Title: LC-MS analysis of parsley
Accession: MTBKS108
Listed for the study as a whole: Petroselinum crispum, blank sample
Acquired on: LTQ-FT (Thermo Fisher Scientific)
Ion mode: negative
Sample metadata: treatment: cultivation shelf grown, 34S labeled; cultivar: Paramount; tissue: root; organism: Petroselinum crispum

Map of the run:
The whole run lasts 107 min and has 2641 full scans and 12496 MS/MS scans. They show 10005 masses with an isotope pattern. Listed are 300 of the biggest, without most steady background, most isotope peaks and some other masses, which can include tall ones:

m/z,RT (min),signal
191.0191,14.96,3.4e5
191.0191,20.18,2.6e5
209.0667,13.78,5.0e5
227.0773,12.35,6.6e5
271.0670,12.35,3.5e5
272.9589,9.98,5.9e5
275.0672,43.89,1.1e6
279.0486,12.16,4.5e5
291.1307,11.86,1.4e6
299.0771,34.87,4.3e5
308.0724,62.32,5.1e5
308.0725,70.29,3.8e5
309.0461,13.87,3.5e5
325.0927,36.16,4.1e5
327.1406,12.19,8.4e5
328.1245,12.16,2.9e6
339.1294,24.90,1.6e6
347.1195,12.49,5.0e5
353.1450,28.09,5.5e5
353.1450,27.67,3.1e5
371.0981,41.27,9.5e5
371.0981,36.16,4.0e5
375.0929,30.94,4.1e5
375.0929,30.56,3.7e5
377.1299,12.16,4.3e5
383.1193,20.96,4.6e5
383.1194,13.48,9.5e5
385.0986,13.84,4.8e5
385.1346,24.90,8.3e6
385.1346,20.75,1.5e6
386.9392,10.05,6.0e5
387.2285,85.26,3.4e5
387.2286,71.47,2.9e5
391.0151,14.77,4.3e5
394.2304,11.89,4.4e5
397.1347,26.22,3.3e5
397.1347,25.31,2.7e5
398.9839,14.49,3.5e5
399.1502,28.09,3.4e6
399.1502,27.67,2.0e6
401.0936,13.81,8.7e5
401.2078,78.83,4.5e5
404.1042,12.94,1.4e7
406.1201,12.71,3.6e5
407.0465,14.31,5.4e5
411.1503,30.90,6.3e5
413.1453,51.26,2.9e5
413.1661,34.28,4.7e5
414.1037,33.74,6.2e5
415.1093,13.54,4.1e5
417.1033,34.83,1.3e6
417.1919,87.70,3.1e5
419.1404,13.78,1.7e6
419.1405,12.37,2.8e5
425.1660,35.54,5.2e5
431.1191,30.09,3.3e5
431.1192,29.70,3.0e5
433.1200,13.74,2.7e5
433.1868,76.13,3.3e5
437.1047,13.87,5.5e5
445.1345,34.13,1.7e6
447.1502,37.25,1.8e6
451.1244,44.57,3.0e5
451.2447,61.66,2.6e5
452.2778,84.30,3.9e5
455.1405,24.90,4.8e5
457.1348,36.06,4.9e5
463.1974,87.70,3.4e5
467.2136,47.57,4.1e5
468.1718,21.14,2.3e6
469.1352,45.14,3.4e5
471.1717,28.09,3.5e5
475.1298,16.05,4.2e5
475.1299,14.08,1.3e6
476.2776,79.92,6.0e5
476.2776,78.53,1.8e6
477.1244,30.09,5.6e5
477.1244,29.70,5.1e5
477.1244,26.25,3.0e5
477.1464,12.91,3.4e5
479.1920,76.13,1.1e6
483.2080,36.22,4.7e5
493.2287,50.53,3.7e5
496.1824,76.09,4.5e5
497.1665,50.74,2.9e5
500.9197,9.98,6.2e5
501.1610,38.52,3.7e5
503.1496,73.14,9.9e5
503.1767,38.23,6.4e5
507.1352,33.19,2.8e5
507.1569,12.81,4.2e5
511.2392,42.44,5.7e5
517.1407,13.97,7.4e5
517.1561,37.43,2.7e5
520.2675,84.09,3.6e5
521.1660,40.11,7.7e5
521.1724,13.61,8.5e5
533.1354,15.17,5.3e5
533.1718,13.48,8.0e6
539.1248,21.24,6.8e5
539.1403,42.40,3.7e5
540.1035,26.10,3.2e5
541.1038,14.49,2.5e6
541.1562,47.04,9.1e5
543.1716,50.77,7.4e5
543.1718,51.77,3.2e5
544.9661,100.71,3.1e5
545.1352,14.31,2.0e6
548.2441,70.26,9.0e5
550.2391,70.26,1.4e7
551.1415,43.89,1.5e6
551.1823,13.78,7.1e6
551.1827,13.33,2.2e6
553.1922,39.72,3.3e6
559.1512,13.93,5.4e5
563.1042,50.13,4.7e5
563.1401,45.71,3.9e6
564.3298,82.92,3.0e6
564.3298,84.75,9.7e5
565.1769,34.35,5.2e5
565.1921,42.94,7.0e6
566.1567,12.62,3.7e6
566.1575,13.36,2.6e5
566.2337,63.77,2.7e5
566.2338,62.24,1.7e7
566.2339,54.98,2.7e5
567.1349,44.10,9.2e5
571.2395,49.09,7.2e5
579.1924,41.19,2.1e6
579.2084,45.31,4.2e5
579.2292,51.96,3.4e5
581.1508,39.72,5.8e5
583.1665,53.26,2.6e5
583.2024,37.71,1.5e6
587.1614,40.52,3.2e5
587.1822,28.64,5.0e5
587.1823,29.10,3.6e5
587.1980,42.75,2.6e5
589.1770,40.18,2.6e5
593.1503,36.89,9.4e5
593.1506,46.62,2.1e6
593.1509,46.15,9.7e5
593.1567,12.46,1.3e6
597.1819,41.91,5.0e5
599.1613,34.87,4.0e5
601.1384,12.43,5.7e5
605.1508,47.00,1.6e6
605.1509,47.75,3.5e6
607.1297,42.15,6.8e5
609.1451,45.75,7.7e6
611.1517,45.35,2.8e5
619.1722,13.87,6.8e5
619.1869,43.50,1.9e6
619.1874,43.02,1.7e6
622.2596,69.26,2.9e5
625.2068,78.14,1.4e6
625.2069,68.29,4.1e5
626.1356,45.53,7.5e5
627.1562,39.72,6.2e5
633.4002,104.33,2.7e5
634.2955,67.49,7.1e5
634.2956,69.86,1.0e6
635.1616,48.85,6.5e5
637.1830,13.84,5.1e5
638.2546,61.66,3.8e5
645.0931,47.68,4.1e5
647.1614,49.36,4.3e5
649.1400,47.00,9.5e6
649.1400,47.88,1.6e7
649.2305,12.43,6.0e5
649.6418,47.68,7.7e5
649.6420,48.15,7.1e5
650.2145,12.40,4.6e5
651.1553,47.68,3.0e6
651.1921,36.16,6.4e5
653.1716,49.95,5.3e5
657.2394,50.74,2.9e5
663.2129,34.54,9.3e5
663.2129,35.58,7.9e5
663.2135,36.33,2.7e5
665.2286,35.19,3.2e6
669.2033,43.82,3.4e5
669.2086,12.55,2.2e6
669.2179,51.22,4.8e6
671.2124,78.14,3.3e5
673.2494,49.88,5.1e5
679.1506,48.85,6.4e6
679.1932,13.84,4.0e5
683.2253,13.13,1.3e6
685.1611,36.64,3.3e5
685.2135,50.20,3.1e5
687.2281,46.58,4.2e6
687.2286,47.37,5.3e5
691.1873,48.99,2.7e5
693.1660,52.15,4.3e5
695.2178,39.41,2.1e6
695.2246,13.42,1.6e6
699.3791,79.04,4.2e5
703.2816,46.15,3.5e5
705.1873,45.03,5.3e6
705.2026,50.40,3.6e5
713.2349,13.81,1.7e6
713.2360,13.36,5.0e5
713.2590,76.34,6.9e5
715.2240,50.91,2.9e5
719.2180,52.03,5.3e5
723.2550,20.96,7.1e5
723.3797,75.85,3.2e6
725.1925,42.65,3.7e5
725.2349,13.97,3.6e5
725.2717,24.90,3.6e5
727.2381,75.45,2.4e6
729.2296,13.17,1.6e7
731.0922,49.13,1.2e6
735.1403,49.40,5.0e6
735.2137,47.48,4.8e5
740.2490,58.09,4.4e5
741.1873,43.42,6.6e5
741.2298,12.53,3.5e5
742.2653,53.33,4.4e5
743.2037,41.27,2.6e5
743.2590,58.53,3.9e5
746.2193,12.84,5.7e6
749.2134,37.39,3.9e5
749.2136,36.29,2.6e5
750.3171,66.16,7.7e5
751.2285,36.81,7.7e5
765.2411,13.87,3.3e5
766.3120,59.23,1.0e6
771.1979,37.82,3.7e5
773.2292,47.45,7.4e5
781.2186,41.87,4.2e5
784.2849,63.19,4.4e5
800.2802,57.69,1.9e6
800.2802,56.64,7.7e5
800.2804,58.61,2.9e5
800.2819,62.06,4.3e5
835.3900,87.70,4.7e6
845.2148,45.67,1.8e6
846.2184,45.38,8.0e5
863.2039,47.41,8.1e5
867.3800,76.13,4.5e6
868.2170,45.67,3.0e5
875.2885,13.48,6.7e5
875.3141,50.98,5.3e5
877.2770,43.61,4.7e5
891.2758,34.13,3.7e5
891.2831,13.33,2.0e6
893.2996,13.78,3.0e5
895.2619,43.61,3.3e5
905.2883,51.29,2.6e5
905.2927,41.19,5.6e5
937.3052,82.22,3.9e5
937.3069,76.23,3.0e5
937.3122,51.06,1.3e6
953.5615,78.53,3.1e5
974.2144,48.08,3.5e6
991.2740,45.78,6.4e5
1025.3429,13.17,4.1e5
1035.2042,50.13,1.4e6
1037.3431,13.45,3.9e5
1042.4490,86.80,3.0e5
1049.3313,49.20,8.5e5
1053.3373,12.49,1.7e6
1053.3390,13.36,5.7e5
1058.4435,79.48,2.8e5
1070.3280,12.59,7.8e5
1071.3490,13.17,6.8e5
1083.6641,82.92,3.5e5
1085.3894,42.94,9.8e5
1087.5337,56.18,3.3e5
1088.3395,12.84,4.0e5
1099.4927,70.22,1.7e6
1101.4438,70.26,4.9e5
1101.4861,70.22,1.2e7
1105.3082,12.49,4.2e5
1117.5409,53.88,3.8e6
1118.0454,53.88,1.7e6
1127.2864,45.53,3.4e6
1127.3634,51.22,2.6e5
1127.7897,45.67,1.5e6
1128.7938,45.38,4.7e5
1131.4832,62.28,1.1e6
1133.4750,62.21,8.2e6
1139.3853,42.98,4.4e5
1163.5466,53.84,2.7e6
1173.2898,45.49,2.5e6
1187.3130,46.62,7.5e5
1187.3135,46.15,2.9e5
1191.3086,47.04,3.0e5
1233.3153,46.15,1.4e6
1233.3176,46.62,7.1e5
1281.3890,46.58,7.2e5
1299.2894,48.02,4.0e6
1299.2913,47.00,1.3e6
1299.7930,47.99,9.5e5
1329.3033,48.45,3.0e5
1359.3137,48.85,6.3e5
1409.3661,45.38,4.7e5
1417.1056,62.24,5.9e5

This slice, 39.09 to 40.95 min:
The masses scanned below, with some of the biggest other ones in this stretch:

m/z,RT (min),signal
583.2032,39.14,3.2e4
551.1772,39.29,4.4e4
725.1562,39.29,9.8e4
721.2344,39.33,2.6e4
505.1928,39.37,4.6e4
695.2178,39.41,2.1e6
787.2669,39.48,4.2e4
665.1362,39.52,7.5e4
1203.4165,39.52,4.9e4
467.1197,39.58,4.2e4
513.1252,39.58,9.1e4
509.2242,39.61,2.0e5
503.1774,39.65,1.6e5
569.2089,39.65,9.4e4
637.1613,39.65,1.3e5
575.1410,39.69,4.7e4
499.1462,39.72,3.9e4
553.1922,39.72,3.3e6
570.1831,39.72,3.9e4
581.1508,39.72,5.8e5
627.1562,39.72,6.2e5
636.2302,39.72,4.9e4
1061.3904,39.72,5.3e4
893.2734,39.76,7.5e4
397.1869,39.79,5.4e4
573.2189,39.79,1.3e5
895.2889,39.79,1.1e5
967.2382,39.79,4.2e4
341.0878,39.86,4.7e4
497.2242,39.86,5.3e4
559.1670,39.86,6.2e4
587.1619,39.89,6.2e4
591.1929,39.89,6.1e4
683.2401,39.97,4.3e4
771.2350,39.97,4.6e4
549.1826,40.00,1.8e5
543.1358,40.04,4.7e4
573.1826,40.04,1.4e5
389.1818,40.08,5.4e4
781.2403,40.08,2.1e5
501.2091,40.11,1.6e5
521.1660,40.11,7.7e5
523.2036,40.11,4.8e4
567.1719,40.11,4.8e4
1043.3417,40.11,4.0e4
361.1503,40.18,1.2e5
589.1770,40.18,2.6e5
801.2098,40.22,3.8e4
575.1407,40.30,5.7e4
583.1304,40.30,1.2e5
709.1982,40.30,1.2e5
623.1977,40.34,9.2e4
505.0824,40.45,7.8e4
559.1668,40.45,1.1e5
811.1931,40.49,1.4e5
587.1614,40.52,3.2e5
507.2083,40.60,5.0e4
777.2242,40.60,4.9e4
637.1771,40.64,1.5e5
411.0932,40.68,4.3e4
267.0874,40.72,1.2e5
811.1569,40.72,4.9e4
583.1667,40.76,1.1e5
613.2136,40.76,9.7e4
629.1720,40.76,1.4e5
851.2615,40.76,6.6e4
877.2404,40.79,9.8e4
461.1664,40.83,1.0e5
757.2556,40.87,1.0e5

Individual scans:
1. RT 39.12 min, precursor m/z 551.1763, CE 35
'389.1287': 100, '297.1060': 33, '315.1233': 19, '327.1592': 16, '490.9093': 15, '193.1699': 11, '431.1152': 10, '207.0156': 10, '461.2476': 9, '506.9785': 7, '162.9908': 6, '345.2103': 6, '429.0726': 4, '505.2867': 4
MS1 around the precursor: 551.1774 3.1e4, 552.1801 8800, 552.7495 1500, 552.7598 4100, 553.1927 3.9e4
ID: Tentative composition C26H31O13-.

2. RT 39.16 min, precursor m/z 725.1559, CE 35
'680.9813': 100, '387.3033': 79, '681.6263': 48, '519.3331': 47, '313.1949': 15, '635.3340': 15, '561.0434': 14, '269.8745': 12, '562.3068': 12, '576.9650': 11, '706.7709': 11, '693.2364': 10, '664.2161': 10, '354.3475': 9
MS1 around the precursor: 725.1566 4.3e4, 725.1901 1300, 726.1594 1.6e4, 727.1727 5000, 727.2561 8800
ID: Composition C31H33O20-; not identified further. This scan alone may not settle the call. Some main peaks are unassigned, so the spectrum may be mixed.

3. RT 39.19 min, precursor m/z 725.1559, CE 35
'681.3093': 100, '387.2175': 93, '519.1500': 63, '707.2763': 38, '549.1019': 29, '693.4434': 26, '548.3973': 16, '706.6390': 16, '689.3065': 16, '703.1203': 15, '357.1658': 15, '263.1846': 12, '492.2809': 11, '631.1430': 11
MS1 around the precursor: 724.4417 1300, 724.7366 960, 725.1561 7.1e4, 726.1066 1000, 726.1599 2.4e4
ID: Composition C31H33O20-; not identified further. This scan alone may not settle the call. Some main peaks are unassigned, so the spectrum may be mixed.

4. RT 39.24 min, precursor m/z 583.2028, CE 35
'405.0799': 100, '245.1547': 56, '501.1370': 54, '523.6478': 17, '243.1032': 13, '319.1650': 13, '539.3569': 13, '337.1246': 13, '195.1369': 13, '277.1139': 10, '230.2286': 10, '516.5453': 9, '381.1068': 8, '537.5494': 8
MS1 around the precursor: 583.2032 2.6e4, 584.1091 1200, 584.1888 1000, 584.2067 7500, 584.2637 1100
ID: Tentative composition C27H35O14-. This scan alone may not settle the call.

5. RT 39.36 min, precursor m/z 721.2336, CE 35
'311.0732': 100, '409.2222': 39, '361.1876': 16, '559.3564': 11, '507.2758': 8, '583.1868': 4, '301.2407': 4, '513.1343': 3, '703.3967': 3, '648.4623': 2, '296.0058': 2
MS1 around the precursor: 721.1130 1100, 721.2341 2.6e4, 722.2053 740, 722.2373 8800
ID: Peaks explained: 583.1868 C23H35O17-, 409.2222 C22H33O7-, 361.1876 C17H29O8-. Tentative composition C34H41O17-.

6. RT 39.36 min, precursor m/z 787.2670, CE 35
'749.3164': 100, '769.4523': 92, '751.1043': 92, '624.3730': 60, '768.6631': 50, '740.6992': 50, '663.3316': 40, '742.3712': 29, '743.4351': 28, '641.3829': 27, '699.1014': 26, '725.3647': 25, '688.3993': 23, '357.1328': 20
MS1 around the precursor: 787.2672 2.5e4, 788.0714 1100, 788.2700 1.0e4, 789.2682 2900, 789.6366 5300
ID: Tentative composition C35H47O20-. Some main peaks are unassigned, so the spectrum may be mixed.

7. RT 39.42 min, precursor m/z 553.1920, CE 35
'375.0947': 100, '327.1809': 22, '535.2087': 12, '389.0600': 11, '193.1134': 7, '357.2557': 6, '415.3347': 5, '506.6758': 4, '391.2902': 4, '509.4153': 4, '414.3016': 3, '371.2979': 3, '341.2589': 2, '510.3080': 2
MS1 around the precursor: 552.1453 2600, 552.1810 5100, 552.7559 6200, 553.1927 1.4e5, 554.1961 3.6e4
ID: Tentative composition C26H33O13-. This scan alone may not settle the call. Confidence 0.72.

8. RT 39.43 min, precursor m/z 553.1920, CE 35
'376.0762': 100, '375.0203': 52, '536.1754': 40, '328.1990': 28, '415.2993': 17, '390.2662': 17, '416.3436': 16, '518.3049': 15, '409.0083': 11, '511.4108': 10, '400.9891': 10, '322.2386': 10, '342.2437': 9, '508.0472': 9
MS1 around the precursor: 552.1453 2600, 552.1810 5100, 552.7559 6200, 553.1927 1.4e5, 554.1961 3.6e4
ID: Tentative composition C26H33O13-. This scan alone may not settle the call. Some main peaks are unassigned, so the spectrum may be mixed.

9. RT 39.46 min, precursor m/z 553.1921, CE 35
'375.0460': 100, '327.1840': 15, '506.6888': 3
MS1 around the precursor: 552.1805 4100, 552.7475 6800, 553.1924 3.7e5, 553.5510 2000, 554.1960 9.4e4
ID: Tentative composition C26H33O13-. This scan alone may not settle the call. Some main peaks are unassigned, so the spectrum may be mixed.

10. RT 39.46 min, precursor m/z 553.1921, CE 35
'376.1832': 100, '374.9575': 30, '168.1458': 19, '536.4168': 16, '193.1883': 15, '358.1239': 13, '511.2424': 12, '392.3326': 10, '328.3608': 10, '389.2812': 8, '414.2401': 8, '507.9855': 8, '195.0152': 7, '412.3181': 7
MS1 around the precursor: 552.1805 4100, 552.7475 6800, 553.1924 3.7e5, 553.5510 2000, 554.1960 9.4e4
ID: Tentative composition C26H33O13-. This scan alone may not settle the call. Some main peaks are unassigned, so the spectrum may be mixed.

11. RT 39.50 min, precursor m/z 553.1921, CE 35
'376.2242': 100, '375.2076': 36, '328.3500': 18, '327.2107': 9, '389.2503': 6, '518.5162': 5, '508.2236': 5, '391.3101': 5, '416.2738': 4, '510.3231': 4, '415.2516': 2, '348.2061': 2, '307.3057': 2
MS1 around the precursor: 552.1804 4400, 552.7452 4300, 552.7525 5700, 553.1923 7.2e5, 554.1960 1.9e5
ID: Tentative composition C26H33O13-. This scan alone may not settle the call.

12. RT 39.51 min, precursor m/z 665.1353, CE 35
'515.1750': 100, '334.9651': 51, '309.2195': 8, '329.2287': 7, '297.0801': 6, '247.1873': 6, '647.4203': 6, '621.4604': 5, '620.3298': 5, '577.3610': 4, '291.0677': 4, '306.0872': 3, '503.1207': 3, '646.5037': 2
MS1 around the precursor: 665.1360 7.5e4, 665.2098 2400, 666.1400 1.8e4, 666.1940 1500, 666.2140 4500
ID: Tentative composition C29H29O18-. Another ion of the same compound would help confirm this. Some main peaks are unassigned, so the spectrum may be mixed.

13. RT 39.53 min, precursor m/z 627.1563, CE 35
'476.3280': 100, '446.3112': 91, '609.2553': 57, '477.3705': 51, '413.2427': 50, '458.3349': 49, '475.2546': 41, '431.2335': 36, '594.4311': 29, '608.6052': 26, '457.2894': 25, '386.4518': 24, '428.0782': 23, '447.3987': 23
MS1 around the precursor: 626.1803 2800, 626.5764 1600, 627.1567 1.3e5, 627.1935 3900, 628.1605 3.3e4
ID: Tentative composition C27H31O17-. Some main peaks are unassigned, so the spectrum may be mixed.

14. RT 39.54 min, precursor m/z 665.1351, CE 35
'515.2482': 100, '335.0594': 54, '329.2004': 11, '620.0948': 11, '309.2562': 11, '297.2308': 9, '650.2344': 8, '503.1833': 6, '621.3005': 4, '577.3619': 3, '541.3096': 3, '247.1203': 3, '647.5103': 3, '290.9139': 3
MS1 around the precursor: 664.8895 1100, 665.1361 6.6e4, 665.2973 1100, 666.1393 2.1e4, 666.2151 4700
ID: Tentative composition C29H29O18-. Another ion of the same compound would help confirm this. Some main peaks are unassigned, so the spectrum may be mixed.

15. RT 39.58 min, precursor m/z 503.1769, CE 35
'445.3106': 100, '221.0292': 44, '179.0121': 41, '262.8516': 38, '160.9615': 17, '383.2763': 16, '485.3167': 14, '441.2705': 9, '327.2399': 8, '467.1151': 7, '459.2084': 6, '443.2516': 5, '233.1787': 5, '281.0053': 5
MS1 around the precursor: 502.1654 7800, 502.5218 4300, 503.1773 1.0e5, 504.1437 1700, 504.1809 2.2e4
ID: Tentative composition C22H31O13-. This scan alone may not settle the call. Some main peaks are unassigned, so the spectrum may be mixed.

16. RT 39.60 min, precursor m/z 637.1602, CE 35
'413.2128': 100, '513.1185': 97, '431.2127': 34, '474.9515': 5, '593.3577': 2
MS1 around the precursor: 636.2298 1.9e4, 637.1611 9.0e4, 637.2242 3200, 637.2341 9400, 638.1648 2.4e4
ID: Ranked ion formulas (unconfirmed): C29H35O12P2- 0.50. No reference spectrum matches.

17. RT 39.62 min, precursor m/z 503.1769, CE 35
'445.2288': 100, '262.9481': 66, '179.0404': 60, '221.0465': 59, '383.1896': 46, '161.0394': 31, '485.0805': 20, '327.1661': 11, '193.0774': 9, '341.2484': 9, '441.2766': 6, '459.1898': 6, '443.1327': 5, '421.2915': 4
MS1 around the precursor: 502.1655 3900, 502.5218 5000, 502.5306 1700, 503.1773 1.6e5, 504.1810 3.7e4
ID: Tentative composition C22H31O13-.

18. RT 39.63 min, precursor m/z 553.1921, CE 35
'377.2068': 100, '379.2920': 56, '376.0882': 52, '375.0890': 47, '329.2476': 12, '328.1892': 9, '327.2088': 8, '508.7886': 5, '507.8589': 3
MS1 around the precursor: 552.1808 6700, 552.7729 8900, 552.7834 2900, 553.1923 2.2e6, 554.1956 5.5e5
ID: Tentative composition C26H33O13-. This scan alone may not settle the call. Some main peaks are unassigned, so the spectrum may be mixed.

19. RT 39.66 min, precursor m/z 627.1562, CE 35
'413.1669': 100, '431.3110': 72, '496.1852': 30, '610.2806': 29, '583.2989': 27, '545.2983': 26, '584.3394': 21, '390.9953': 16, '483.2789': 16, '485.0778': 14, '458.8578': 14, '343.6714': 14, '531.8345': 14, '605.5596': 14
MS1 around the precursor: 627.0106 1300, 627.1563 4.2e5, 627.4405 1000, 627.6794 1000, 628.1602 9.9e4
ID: Tentative composition C27H31O17-. Some main peaks are unassigned, so the spectrum may be mixed.

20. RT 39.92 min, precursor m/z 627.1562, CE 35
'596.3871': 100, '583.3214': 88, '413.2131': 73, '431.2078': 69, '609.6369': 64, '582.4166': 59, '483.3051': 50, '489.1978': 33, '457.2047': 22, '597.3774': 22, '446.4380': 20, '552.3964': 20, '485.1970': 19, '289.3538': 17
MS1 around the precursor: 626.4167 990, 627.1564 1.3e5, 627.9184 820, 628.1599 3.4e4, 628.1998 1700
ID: Tentative composition C27H31O17-. Some main peaks are unassigned, so the spectrum may be mixed.

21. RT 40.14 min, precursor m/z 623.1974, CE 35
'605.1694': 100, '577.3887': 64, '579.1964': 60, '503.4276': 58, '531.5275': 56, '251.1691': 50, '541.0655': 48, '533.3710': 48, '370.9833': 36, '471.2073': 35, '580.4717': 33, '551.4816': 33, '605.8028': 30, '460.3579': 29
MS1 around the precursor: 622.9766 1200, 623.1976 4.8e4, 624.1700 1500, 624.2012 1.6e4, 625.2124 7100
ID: Tentative composition C29H35O15-. This scan alone may not settle the call. Some main peaks are unassigned, so the spectrum may be mixed.

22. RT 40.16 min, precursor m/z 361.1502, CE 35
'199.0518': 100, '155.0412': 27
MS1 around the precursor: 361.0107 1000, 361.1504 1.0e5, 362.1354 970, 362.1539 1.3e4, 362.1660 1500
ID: Tentative composition C16H25O9-. This scan alone may not settle the call. Some main peaks are unassigned, so the spectrum may be mixed.

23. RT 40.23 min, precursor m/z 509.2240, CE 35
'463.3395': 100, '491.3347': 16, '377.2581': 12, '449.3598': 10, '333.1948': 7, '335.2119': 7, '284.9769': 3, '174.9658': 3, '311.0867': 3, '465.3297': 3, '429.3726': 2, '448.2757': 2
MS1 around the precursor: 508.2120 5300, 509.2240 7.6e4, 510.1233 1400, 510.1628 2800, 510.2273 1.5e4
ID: Tentative composition C22H37O13-. This scan alone may not settle the call. Some main peaks are unassigned, so the spectrum may be mixed.

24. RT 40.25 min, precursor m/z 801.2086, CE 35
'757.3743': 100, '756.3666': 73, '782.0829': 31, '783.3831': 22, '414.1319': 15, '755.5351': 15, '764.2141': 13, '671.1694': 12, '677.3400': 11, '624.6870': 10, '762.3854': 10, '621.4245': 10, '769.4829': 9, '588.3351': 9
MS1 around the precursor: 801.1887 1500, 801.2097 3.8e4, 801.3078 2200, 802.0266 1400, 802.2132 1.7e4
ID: Tentative composition C34H41O22-. Some main peaks are unassigned, so the spectrum may be mixed.

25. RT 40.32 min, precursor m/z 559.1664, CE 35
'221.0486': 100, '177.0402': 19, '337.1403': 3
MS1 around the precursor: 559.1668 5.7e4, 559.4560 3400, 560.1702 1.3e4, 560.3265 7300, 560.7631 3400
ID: Tentative composition C24H31O15-. This scan alone may not settle the call. Some main peaks are unassigned, so the spectrum may be mixed.

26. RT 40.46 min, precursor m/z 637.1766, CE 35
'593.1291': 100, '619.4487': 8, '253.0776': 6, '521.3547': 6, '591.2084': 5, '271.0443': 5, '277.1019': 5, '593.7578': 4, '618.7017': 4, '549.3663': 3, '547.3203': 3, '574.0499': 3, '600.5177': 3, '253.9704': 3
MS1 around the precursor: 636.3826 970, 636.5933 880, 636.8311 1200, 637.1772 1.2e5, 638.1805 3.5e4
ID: Tentative composition C29H33O16-. This scan alone may not settle the call. Some main peaks are unassigned, so the spectrum may be mixed.

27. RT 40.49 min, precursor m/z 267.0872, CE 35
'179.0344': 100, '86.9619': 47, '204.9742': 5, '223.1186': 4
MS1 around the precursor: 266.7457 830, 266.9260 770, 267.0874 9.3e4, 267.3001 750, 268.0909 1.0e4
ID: Tentative composition C13H15O6-. Confidence 0.68.

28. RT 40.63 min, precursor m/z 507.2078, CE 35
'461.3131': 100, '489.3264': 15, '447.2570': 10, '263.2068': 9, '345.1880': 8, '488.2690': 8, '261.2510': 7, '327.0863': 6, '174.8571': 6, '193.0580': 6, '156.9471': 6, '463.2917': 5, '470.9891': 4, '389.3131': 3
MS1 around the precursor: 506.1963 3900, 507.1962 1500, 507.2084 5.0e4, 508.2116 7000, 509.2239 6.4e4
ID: Tentative composition C22H35O13-. Another ion of the same compound would help confirm this. Some main peaks are unassigned, so the spectrum may be mixed.

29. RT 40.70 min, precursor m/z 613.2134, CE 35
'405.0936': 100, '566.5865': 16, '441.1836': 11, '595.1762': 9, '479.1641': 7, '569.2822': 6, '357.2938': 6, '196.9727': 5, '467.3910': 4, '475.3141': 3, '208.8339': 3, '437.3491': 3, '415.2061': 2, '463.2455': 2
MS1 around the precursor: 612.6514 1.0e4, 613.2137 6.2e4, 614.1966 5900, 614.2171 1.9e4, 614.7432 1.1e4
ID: Tentative composition C28H37O15-. This scan alone may not settle the call. Some main peaks are unassigned, so the spectrum may be mixed.

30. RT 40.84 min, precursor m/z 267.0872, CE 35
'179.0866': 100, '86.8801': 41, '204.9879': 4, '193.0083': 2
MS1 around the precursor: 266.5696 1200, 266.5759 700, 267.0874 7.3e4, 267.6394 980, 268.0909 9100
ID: Tentative composition C13H15O6-. This scan alone may not settle the call. Some main peaks are unassigned, so the spectrum may be mixed.

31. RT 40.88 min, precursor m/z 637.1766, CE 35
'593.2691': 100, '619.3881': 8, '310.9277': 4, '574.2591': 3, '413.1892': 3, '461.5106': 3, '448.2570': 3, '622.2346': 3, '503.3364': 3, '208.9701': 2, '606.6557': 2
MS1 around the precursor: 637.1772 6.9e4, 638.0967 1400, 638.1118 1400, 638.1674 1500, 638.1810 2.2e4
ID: Tentative composition C29H33O16-. This scan alone may not settle the call. Some main peaks are unassigned, so the spectrum may be mixed.

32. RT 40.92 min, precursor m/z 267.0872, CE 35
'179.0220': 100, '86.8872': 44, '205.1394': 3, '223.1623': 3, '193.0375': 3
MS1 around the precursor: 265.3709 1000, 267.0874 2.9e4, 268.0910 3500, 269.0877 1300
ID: Tentative composition C13H15O6-. Some main peaks are unassigned, so the spectrum may be mixed.

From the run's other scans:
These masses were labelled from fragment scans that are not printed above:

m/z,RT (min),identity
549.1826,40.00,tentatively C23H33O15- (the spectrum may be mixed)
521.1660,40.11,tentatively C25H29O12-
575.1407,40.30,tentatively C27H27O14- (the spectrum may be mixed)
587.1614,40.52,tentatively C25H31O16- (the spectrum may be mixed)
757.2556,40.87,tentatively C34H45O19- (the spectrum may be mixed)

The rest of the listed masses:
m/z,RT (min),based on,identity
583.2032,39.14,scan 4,tentatively C27H35O14-
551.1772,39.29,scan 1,tentatively C26H31O13-
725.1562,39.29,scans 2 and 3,probably C31H33O20- (the spectrum may be mixed)
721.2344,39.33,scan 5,tentatively C34H41O17-
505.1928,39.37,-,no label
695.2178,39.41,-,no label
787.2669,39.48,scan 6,tentatively C35H47O20- (the spectrum may be mixed)
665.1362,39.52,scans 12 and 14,tentatively C29H29O18- (the spectrum may be mixed)
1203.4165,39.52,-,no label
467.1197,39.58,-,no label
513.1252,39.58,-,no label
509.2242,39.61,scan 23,tentatively C22H37O13- (the spectrum may be mixed)
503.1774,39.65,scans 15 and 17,tentatively C22H31O13- (the spectrum may be mixed)
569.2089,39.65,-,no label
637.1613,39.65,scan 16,no label
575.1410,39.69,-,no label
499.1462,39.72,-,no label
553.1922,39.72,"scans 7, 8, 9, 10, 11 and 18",tentatively C26H33O13-
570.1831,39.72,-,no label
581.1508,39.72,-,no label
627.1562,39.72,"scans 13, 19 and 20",tentatively C27H31O17- (the spectrum may be mixed)
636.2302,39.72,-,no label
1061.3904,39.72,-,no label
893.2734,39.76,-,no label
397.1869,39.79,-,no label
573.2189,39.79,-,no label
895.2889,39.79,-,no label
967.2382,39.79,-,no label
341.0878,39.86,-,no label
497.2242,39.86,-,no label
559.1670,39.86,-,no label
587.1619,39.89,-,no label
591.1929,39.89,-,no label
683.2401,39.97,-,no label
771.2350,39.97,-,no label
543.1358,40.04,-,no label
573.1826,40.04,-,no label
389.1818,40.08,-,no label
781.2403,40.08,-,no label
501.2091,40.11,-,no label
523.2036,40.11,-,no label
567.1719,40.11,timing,probably [M+HCOO]- of the molecule that gives 521.1660 (tentatively C25H30O12)
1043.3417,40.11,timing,probably [2M-H]- of the molecule that gives 521.1660 (tentatively C25H30O12)
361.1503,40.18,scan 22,tentatively C16H25O9- (the spectrum may be mixed)
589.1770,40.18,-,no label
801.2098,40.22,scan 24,tentatively C34H41O22- (the spectrum may be mixed)
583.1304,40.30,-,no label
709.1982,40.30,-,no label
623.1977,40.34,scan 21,tentatively C29H35O15- (the spectrum may be mixed)
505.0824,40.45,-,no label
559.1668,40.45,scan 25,tentatively C24H31O15- (the spectrum may be mixed)
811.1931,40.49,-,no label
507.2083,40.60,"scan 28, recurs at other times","tentatively C22H35O13- (the spectrum may be mixed) (perhaps background, or a peak's tail)"
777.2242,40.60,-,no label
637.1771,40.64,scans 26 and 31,tentatively C29H33O16- (the spectrum may be mixed)
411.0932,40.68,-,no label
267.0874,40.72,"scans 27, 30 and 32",tentatively C13H15O6-
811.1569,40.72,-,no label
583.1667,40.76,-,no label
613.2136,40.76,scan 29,tentatively C28H37O15- (the spectrum may be mixed)
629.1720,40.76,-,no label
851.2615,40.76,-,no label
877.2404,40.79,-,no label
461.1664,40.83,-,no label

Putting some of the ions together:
- At 40.11 min, 3 masses probably come from one molecule, C25H30O12: 521.1660 [M-H]-, 567.1719 [M+HCOO]- and 1043.3417 [2M-H]-.